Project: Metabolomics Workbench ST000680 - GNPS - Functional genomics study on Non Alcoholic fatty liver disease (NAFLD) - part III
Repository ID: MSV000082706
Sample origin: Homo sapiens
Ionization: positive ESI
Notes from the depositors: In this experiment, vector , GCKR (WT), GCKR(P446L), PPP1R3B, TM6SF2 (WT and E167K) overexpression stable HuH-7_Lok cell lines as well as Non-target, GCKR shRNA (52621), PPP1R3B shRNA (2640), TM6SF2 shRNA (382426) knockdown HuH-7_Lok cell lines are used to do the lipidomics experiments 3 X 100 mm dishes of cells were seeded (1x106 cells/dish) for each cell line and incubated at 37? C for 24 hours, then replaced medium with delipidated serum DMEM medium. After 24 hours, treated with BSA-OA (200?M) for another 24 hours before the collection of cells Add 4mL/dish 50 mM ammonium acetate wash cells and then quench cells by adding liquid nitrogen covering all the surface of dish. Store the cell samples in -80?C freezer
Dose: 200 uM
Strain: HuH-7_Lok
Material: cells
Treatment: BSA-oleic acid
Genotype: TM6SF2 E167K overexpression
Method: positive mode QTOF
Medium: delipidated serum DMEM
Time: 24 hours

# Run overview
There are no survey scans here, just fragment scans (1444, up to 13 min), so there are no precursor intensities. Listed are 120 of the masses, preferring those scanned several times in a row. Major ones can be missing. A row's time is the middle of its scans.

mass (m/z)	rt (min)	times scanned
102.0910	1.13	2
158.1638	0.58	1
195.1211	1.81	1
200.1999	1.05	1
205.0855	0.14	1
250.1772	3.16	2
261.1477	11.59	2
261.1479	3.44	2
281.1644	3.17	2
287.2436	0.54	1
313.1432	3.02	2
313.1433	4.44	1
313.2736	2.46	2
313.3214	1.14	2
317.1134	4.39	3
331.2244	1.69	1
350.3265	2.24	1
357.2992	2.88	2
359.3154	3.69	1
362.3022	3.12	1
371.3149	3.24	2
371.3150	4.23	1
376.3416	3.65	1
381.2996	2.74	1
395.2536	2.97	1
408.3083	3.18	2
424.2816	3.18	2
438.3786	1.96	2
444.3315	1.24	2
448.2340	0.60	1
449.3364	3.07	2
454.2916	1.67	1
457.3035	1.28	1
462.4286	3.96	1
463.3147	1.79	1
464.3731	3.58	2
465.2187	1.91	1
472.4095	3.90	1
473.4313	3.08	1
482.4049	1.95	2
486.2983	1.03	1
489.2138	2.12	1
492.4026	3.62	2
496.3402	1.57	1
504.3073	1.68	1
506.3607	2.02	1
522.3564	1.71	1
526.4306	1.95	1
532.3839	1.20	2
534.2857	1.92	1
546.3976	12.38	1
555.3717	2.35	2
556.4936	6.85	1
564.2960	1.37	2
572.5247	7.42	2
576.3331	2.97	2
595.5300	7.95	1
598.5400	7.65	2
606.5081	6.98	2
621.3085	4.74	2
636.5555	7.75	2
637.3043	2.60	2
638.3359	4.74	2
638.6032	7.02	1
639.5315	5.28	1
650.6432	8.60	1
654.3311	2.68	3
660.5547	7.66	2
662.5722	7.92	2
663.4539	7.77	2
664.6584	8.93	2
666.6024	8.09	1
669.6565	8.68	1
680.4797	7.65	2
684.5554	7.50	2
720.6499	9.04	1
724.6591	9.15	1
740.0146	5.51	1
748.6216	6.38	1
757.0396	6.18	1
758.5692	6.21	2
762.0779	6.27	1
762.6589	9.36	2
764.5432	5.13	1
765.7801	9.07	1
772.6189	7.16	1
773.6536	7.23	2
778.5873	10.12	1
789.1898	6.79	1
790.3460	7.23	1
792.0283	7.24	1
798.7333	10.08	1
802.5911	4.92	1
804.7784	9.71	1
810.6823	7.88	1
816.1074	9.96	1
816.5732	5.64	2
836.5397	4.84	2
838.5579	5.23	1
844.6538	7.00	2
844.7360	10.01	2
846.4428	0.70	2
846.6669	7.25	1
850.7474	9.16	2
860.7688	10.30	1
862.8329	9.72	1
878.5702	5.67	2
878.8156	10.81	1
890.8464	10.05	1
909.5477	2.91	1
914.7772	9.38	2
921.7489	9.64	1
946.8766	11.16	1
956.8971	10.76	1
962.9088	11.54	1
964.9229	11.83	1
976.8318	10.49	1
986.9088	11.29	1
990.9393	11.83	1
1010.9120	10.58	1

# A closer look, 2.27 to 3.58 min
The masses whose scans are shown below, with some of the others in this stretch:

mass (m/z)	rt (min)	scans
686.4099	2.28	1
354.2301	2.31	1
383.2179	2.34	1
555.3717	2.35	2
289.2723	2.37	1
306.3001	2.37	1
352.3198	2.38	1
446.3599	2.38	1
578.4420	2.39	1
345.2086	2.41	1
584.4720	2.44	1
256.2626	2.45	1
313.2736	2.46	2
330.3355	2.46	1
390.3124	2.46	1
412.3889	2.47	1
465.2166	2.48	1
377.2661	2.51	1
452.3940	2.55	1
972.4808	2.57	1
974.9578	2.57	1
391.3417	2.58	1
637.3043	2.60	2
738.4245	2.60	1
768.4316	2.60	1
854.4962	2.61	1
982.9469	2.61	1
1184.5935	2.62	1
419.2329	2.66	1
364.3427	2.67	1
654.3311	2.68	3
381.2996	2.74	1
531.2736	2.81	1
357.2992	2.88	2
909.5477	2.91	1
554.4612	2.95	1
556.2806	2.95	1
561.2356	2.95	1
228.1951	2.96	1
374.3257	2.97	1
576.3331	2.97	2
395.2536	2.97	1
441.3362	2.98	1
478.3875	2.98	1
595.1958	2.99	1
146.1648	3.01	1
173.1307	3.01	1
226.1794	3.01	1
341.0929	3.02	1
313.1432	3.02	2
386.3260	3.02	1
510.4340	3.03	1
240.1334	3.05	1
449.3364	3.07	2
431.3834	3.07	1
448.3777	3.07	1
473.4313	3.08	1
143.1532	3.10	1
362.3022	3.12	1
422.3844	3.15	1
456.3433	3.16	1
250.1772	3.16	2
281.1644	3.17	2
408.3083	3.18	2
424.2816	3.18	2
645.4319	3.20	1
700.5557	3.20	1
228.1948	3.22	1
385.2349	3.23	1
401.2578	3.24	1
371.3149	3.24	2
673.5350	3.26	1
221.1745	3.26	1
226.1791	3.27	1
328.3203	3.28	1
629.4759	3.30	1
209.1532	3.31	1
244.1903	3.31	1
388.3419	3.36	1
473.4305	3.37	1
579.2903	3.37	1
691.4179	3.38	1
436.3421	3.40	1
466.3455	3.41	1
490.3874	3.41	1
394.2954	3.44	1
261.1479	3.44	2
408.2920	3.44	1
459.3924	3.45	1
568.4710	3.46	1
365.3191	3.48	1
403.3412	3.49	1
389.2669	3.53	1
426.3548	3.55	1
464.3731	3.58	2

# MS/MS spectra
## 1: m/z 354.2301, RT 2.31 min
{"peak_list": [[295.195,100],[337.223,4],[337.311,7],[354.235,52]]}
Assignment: Candidate ion formulas, none certain: C16H36NO5S+ 0.23.

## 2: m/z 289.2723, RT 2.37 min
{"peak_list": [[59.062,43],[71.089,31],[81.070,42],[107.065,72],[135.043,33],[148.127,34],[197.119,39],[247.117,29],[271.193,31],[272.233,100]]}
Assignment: Ion formula probably C17H37O3+. This ion alone may not settle the call.

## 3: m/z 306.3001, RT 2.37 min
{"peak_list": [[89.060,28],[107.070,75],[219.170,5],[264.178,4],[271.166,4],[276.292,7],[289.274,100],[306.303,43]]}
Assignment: Likely formula C17H36O3 ([M+NH4]+, ion C17H40NO3+).
Structure candidates for C17H36O3 [M+NH4]+, most likely first:
2-(2-tridecoxyethoxy)ethanol, CCCCCCCCCCCCCOCCOCCO 0.44
2-[2-(11-methyldodecoxy)ethoxy]ethanol, CC(C)CCCCCCCCCCOCCOCCO 0.03
something else 0.53
Assigned peaks:
107.070 C4H11O3+
289.274 C17H37O3+ (loss of NH3)
306.303 C17H40NO3+ (precursor)

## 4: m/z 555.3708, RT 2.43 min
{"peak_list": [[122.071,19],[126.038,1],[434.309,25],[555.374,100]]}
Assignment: Ion formula probably C32H51N4O2S+. Likely class: Diazines.
Structure candidates for C32H51N4O2S [M]+, most likely first:
CCCCCC=CCC=CCCCCCCCCCC(=O)OCCc1sc[n+](Cc2cnc(C)nc2N)c1C (in silico) 0.11
CCCCCC=CCC=CCCCCCCCCCC(=O)Nc1nc(C)ncc1C[n+]1csc(CCO)c1C (in silico) 0.04
something else 0.85
Assigned peaks:
122.071 C6H8N3+
126.038 C6H8NS+
434.309 C26H44NO2S+
555.374 C32H51N4O2S+ (precursor)

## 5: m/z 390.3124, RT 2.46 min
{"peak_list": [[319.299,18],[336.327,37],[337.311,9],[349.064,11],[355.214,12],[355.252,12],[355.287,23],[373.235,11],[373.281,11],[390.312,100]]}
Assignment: Not annotated.

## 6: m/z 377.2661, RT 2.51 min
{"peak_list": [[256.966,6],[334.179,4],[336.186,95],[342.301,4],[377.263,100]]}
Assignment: Ion formula probably C21H38NaO4+. This ion alone may not settle the call.

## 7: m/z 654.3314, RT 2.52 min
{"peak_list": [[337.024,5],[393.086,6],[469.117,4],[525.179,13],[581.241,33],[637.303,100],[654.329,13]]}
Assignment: [M+NH4]+ of C33H50O8P2; best candidate, uncertain: CC(C)(C)c1ccc(OP2(=O)OCC3(CO2)COP(=O)(Oc2ccc(C(C)(C)C)cc2C(C)(C)C)OC3)c(C(C)(C)C)c1.
Structure candidates for C33H50O8P2 [M+NH4]+, most likely first:
CC(C)(C)c1ccc(OP2(=O)OCC3(CO2)COP(=O)(Oc2ccc(C(C)(C)C)cc2C(C)(C)C)OC3)c(C(C)(C)C)c1 0.63
something else 0.37
Assigned peaks:
393.086 C15H23O8P2+
469.117 C21H27O8P2+
525.179 C25H35O8P2+
581.241 C29H43O8P2+ (loss of C4H11N)
637.303 C33H51O8P2+ (loss of NH3)
654.329 C33H54NO8P2+ (precursor)

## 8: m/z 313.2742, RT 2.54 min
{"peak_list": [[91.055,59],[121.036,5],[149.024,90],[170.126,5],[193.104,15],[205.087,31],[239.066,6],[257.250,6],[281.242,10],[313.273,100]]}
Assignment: Ion formula probably C19H37O3+. This ion alone may not settle the call.

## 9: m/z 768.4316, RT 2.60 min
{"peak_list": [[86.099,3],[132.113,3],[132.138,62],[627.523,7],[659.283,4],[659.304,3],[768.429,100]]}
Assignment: Small ions: 132.138 C7H18NO+, 132.113 C5H14N3O+.

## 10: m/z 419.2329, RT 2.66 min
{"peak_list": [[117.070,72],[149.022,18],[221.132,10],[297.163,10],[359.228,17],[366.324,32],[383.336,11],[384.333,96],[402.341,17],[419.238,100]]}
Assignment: Small ions: 117.070 C9H9+.

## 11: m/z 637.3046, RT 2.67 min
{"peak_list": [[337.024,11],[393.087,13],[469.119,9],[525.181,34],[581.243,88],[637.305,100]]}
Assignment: Appears at about the same time as scan 7, and together they fit one molecule, C33H50O8P2, as [M+NH4]+ there and [M+H]+ here. That would make the ion C33H51O8P2+.
Assigned peaks:
393.087 C15H23O8P2+
469.119 C21H27O8P2+
525.181 C25H35O8P2+
581.243 C29H43O8P2+ (loss of C4H8)
637.305 C33H51O8P2+ (precursor)

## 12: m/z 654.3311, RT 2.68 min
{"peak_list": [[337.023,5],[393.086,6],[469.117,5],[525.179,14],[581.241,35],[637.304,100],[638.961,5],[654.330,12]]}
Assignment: [M+NH4]+ of C33H50O8P2; best candidate, uncertain: CC(C)(C)c1ccc(OP2(=O)OCC3(CO2)COP(=O)(Oc2ccc(C(C)(C)C)cc2C(C)(C)C)OC3)c(C(C)(C)C)c1.
Structure candidates for C33H50O8P2 [M+NH4]+, most likely first:
CC(C)(C)c1ccc(OP2(=O)OCC3(CO2)COP(=O)(Oc2ccc(C(C)(C)C)cc2C(C)(C)C)OC3)c(C(C)(C)C)c1 0.63
something else 0.37
Assigned peaks:
337.023 C11H15O8P2+
393.086 C15H23O8P2+
469.117 C21H27O8P2+
525.179 C25H35O8P2+
581.241 C29H43O8P2+ (loss of C4H11N)
637.304 C33H51O8P2+ (loss of NH3)
654.330 C33H54NO8P2+ (precursor)

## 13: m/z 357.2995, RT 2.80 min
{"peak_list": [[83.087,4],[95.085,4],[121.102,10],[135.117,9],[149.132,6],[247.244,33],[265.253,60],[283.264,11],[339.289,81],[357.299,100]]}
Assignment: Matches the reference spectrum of MG 18:1: C21H40O4, ion [M+H]+. Double-bond position and branching are not determined. Belongs to monoacylglycerol.
Assigned peaks:
95.085 C7H11+
121.102 C9H13+
135.117 C10H15+
149.132 C11H17+
265.253 C18H33O+ (loss of C3H8O3)
283.264 C18H35O2+ (loss of C3H6O2)
339.289 C21H39O3+ (loss of H2O)
357.299 C21H41O4+ (precursor)

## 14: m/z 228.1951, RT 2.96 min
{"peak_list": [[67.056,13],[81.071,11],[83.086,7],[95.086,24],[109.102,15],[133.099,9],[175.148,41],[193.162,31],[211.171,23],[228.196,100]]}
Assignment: Ion formula C13H26NO2+; adduct and structure open.

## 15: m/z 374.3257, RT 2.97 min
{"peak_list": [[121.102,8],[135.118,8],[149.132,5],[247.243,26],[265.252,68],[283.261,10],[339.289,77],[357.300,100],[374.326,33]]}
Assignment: Lipid MG 18:1 (C21H40O4, [M+NH4]+); chains and positions are not fixed.
Assigned peaks:
121.102 C9H13+
135.118 C10H15+
149.132 C11H17+
247.243 C18H31+
265.252 C18H33O+
283.261 C18H35O2+ (loss of C3H9NO2)
339.289 C21H39O3+ (loss of H2O + NH3)
357.300 C21H41O4+ (loss of NH3)
374.326 C21H44NO4+ (precursor)

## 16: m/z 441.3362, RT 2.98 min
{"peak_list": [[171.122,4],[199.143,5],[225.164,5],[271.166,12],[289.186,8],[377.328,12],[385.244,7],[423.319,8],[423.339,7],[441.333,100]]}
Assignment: Ion formula probably C29H45O3+.

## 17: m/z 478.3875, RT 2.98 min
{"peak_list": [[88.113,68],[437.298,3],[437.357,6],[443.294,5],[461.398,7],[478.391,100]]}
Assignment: Ion formula probably C29H52NO4+. A better scan would help confirm this.

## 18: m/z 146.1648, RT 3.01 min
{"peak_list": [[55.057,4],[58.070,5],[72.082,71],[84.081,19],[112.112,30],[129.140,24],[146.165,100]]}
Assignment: Ion formula probably C7H20N3+. A better scan would help confirm this.

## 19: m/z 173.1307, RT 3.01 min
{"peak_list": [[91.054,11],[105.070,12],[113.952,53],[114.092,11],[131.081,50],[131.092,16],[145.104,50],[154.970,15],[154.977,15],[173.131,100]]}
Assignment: Small ions: 114.092 C6H12NO+, 105.070 C8H9+, 91.054 C7H7+. Often a marker: 91.054 (benzyl or tropylium); isomers are possible.

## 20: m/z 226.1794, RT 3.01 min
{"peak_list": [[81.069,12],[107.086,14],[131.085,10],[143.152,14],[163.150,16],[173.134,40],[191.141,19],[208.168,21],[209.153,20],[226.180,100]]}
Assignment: Ion formula C13H24NO2+; adduct and structure open. A better scan would help confirm this.

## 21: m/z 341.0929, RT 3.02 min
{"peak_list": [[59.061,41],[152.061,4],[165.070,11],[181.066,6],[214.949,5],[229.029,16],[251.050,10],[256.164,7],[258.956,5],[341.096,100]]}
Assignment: Ion formula probably C19H18O4P+. A better scan would help confirm this.

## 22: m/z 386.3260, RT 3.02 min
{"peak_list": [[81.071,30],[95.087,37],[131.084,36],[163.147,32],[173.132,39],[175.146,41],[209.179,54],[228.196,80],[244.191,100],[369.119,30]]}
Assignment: Ion formula probably C22H44NO4+. A better scan would help confirm this.

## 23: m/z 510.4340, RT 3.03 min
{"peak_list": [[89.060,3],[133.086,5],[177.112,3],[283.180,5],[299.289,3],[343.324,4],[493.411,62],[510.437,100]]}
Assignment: Likely formula C27H56O7 ([M+NH4]+, ion C27H60NO7+). Likely class: Organooxygen compounds.
Structure candidates for C27H56O7 [M+NH4]+, most likely first:
CCCCCCCCCCCCCCCOCCOCCOCCOCCOCCOCCO 0.51
something else 0.49
Assigned peaks:
493.411 C27H57O7+ (loss of NH3)
510.437 C27H60NO7+ (precursor)

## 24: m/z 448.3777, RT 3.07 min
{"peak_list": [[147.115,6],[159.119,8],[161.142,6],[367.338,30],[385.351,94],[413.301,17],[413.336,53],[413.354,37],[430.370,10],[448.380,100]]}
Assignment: Ion formula C28H50NO3+; adduct and structure open. A better scan would help confirm this.

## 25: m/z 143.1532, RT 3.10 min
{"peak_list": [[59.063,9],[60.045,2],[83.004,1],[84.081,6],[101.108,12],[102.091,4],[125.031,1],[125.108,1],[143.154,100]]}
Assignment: Likely formula C8H18N2 ([M+H]+, ion C8H19N2+). Likely class: Organonitrogen compounds.
Structure candidates for C8H18N2 [M+H]+, most likely first:
N,N'-di(propan-2-yl)ethene-1,2-diamine, CC(C)NC=CNC(C)C 0.06
N,N'-di(propan-2-yl)ethanimidamide, CC(=NC(C)C)NC(C)C 0.06
something else 0.88
Assigned peaks:
84.081 C5H10N+ (loss of C3H9N)
101.108 C5H13N2+ (loss of C3H6)
143.154 C8H19N2+ (precursor)

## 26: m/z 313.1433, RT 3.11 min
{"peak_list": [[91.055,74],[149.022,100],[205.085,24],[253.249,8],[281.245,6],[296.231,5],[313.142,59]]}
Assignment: Candidate ion formulas, none certain: C19H21O4+ 0.85. If right, neutral C19H20O4, [M+H]+. Assuming C19H21O4+: fragments: 205.085 C12H13O3+, 149.022 C8H5O3+, 91.055 C7H7+.

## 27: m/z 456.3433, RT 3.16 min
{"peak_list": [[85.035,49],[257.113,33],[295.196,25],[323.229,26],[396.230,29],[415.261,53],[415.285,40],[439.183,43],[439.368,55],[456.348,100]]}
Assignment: Ion formula C27H47NNaO3+; adduct and structure open. This ion alone may not settle the call.

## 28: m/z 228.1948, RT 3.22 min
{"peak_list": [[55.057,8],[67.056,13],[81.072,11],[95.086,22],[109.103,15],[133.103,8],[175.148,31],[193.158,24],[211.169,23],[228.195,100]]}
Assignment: Ion formula C13H26NO2+; adduct and structure open. Likely class: Fatty Acyls.
Assigned peaks:
95.086 C7H11+
175.148 C13H19+ (loss of 2 H2O + NH3)
193.158 C13H21O+ (loss of H2O + NH3)
211.169 C13H23O2+ (loss of NH3)
228.195 C13H26NO2+ (precursor)

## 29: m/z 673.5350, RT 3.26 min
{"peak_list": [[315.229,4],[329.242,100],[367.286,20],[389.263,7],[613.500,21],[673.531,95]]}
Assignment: Candidate ion formulas, none certain: C37H73N2O8+ 0.26.

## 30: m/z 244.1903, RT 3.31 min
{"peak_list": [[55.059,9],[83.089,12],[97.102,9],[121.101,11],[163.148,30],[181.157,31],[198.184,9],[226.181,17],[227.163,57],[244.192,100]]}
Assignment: Ion formula C13H26NO3+; adduct and structure open.
Structure candidates for C13H25NO3 [M+H]+, most likely first:
13-amino-13-oxotridecanoic acid, NC(=O)CCCCCCCCCCCC(=O)O (in silico) 0.11
something else 0.89
Assigned peaks:
97.102 C7H13+
121.101 C9H13+
163.148 C12H19+
198.184 C12H24NO+ (loss of CH2O2)
226.181 C13H24NO2+ (loss of H2O)
227.163 C13H23O3+ (loss of NH3)
244.192 C13H26NO3+ (precursor)

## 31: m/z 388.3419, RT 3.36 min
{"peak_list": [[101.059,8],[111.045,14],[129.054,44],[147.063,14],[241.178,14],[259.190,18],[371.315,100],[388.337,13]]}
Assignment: Ion formula C22H46NO4+; adduct and structure open. Likely class: Fatty Acyls.
Assigned peaks:
101.059 C5H9O2+
111.045 C6H7O2+
129.054 C6H9O3+
259.190 C14H27O4+
371.315 C22H43O4+ (loss of NH3)
388.337 C22H46NO4+ (precursor)

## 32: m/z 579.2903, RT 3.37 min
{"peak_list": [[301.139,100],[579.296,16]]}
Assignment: Ion formula C32H44NaO8+; adduct and structure open.
Assigned peaks:
301.139 C16H22NaO4+
579.296 C32H44NaO8+ (precursor)

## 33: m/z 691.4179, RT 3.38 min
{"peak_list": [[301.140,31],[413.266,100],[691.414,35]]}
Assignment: Ion formula C40H60NaO8+; adduct and structure open. A better scan would help confirm this.
Assigned peaks:
301.140 C16H22NaO4+
691.414 C40H60NaO8+ (precursor)

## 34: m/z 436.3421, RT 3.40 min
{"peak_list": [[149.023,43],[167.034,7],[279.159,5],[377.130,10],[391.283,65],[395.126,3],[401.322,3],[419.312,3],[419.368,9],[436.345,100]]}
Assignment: Likely formula C26H42O4 ([M+NH4]+, ion C26H46NO4+). Likely class: Benzene and substituted derivatives.
Assigned peaks:
149.023 C8H5O3+
167.034 C8H7O4+
279.159 C16H23O4+
391.283 C24H39O4+ (loss of C2H7N)
436.345 C26H46NO4+ (precursor)

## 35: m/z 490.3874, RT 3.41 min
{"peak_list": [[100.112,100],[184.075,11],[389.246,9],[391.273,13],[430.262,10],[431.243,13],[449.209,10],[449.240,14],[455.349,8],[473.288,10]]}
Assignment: Candidate ion formulas, none certain: C30H52NO4+ 0.10. Small ions: 100.112 C6H14N+.

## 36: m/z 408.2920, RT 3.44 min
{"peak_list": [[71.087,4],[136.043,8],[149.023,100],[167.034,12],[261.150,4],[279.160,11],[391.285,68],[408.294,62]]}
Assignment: Ion formula probably C24H42NO2S+. A better scan would help confirm this. Some main peaks are unassigned, so the spectrum may be mixed.

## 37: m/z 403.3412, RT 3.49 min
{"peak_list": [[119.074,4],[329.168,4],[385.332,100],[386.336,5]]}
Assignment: Candidate ion formulas, none certain: C23H47O5+ 0.84; C24H43N4O+ 0.13. If right, neutral C23H46O5, [M+H]+. Neutral losses: H2O to 385.332.

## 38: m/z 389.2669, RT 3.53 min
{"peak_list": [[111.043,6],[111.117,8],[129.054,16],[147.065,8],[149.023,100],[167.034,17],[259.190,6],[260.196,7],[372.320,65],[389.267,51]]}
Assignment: [M+H]+ of C24H36O4; a weak lead is 2-O-(2-cyclohexylethyl) 1-O-octyl benzene-1,2-dicarboxylate, CCCCCCCCOC(=O)c1ccccc1C(=O)OCCC1CCCCC1 or something close to it.
Structure candidates for C24H36O4 [M+H]+, most likely first:
2-O-(2-cyclohexylethyl) 1-O-octyl benzene-1,2-dicarboxylate, CCCCCCCCOC(=O)c1ccccc1C(=O)OCCC1CCCCC1 0.14
2-[(E)-hexadec-7-enoxy]carbonylbenzoic acid, CCCCCCCCC=CCCCCCCOC(=O)c1ccccc1C(=O)O 0.11
something else 0.75
Assigned peaks:
111.043 C6H7O2+
111.117 C8H15+
129.054 C6H9O3+
147.065 C6H11O4+
149.023 C8H5O3+
167.034 C8H7O4+
259.190 C14H27O4+
389.267 C24H37O4+ (precursor)

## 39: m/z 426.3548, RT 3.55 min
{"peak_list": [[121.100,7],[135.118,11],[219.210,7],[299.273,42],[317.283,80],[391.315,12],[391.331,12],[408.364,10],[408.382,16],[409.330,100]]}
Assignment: Tentatively the lipid MG 22:3 (C25H44O4, [M+NH4]+).
Assigned peaks:
135.118 C10H15+
219.210 C16H27+
299.273 C22H35+
317.283 C22H37O+
409.330 C25H45O4+ (loss of NH3)

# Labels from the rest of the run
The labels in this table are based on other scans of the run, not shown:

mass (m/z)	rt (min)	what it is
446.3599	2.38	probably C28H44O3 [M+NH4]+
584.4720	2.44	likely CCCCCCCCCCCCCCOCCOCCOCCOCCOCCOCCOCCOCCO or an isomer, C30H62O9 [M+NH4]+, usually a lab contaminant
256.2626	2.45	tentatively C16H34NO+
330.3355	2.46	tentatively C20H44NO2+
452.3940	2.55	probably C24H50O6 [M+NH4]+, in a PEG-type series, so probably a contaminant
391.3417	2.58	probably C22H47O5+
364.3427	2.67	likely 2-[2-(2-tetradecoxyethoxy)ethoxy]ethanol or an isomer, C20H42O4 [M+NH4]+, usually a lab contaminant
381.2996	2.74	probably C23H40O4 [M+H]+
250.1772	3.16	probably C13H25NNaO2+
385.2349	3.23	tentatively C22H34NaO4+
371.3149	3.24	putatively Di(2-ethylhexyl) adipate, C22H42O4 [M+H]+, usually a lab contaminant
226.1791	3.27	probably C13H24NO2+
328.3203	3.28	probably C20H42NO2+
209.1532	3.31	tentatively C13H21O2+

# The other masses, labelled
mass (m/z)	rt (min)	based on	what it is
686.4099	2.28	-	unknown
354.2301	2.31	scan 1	unknown
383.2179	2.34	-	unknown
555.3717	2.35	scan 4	tentatively C32H51N4O2S+
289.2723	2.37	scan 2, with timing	probably [M+H]+ of the molecule that gives 306.3001 (C17H36O3), in a PEG-type series, so probably a contaminant
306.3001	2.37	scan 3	probably C17H36O3 [M+NH4]+, in a PEG-type series, so probably a contaminant
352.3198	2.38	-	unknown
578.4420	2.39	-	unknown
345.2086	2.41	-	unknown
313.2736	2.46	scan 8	tentatively C19H37O3+
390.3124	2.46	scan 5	unknown
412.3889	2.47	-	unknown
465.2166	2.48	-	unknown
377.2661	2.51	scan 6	tentatively C21H38NaO4+
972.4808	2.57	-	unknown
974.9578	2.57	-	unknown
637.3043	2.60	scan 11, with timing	probably [M+H]+ of the molecule that gives 654.3311 (C33H50O8P2), usually a lab contaminant
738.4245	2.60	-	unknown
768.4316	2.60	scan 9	unknown
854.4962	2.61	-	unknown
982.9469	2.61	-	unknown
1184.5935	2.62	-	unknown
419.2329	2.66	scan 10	unknown
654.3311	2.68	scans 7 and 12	tentatively CC(C)(C)c1ccc(OP2(=O)OCC3(CO2)COP(=O)(Oc2ccc(C(C)(C)C)cc2C(C)(C)C)OC3)c(C(C)(C)C)c1, C33H50O8P2 [M+NH4]+, usually a lab contaminant
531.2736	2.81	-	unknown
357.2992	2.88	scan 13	putatively MG 18:1, C21H40O4 [M+H]+
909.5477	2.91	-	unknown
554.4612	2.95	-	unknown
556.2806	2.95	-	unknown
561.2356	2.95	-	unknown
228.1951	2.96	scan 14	probably C13H26NO2+
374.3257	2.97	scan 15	MG 18:1, C21H40O4 [M+NH4]+
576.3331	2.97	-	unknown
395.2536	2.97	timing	probably [M+K]+ of the molecule that gives 374.3257 (MG 18:1)
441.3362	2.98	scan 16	tentatively C29H45O3+
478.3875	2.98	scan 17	tentatively C29H52NO4+
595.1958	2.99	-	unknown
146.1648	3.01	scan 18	tentatively C7H20N3+
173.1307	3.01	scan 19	unknown
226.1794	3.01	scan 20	probably C13H24NO2+
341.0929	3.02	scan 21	tentatively C19H18O4P+
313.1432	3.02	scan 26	unknown
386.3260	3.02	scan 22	tentatively C22H44NO4+
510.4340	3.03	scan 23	probably C27H56O7 [M+NH4]+
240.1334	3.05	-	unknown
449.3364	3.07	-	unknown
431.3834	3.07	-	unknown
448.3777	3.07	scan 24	probably C28H50NO3+
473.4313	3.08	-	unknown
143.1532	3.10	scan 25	probably C8H18N2 [M+H]+
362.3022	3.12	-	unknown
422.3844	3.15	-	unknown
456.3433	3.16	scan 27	probably C27H47NNaO3+
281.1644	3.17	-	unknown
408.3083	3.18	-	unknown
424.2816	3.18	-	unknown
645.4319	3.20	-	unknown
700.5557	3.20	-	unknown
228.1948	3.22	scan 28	C13H26NO2+
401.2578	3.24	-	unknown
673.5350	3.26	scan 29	unknown
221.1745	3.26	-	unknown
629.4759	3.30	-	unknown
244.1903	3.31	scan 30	C13H26NO3+
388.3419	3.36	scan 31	C22H46NO4+
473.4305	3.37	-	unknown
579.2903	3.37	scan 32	C32H44NaO8+
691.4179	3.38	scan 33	probably C40H60NaO8+
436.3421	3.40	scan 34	probably C26H42O4 [M+NH4]+
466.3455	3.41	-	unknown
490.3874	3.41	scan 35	unknown
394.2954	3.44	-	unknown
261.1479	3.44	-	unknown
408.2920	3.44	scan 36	tentatively C24H42NO2S+ (the spectrum may be mixed)
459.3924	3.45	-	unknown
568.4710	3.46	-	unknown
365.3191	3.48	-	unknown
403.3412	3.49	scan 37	unknown
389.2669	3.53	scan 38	tentatively 2-O-(2-cyclohexylethyl) 1-O-octyl benzene-1,2-dicarboxylate or an isomer, C24H36O4 [M+H]+, usually a lab contaminant
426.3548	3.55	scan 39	tentatively MG 22:3, C25H44O4 [M+NH4]+
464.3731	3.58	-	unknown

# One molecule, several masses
- At 2.37 min, 2 masses probably come from one molecule, C17H36O3, in a PEG-type series, so probably a contaminant: 306.3001 [M+NH4]+ and 289.2723 [M+H]+.
- At 2.68 min, 2 masses probably come from one molecule, tentatively CC(C)(C)c1ccc(OP2(=O)OCC3(CO2)COP(=O)(Oc2ccc(C(C)(C)C)cc2C(C)(C)C)OC3)c(C(C)(C)C)c1 (C33H50O8P2), usually a lab contaminant: 654.3311 [M+NH4]+ and 637.3043 [M+H]+.
- At 2.97 min, 2 masses probably come from one molecule, MG 18:1 (C21H40O4): 374.3257 [M+NH4]+ and 395.2536 [M+K]+.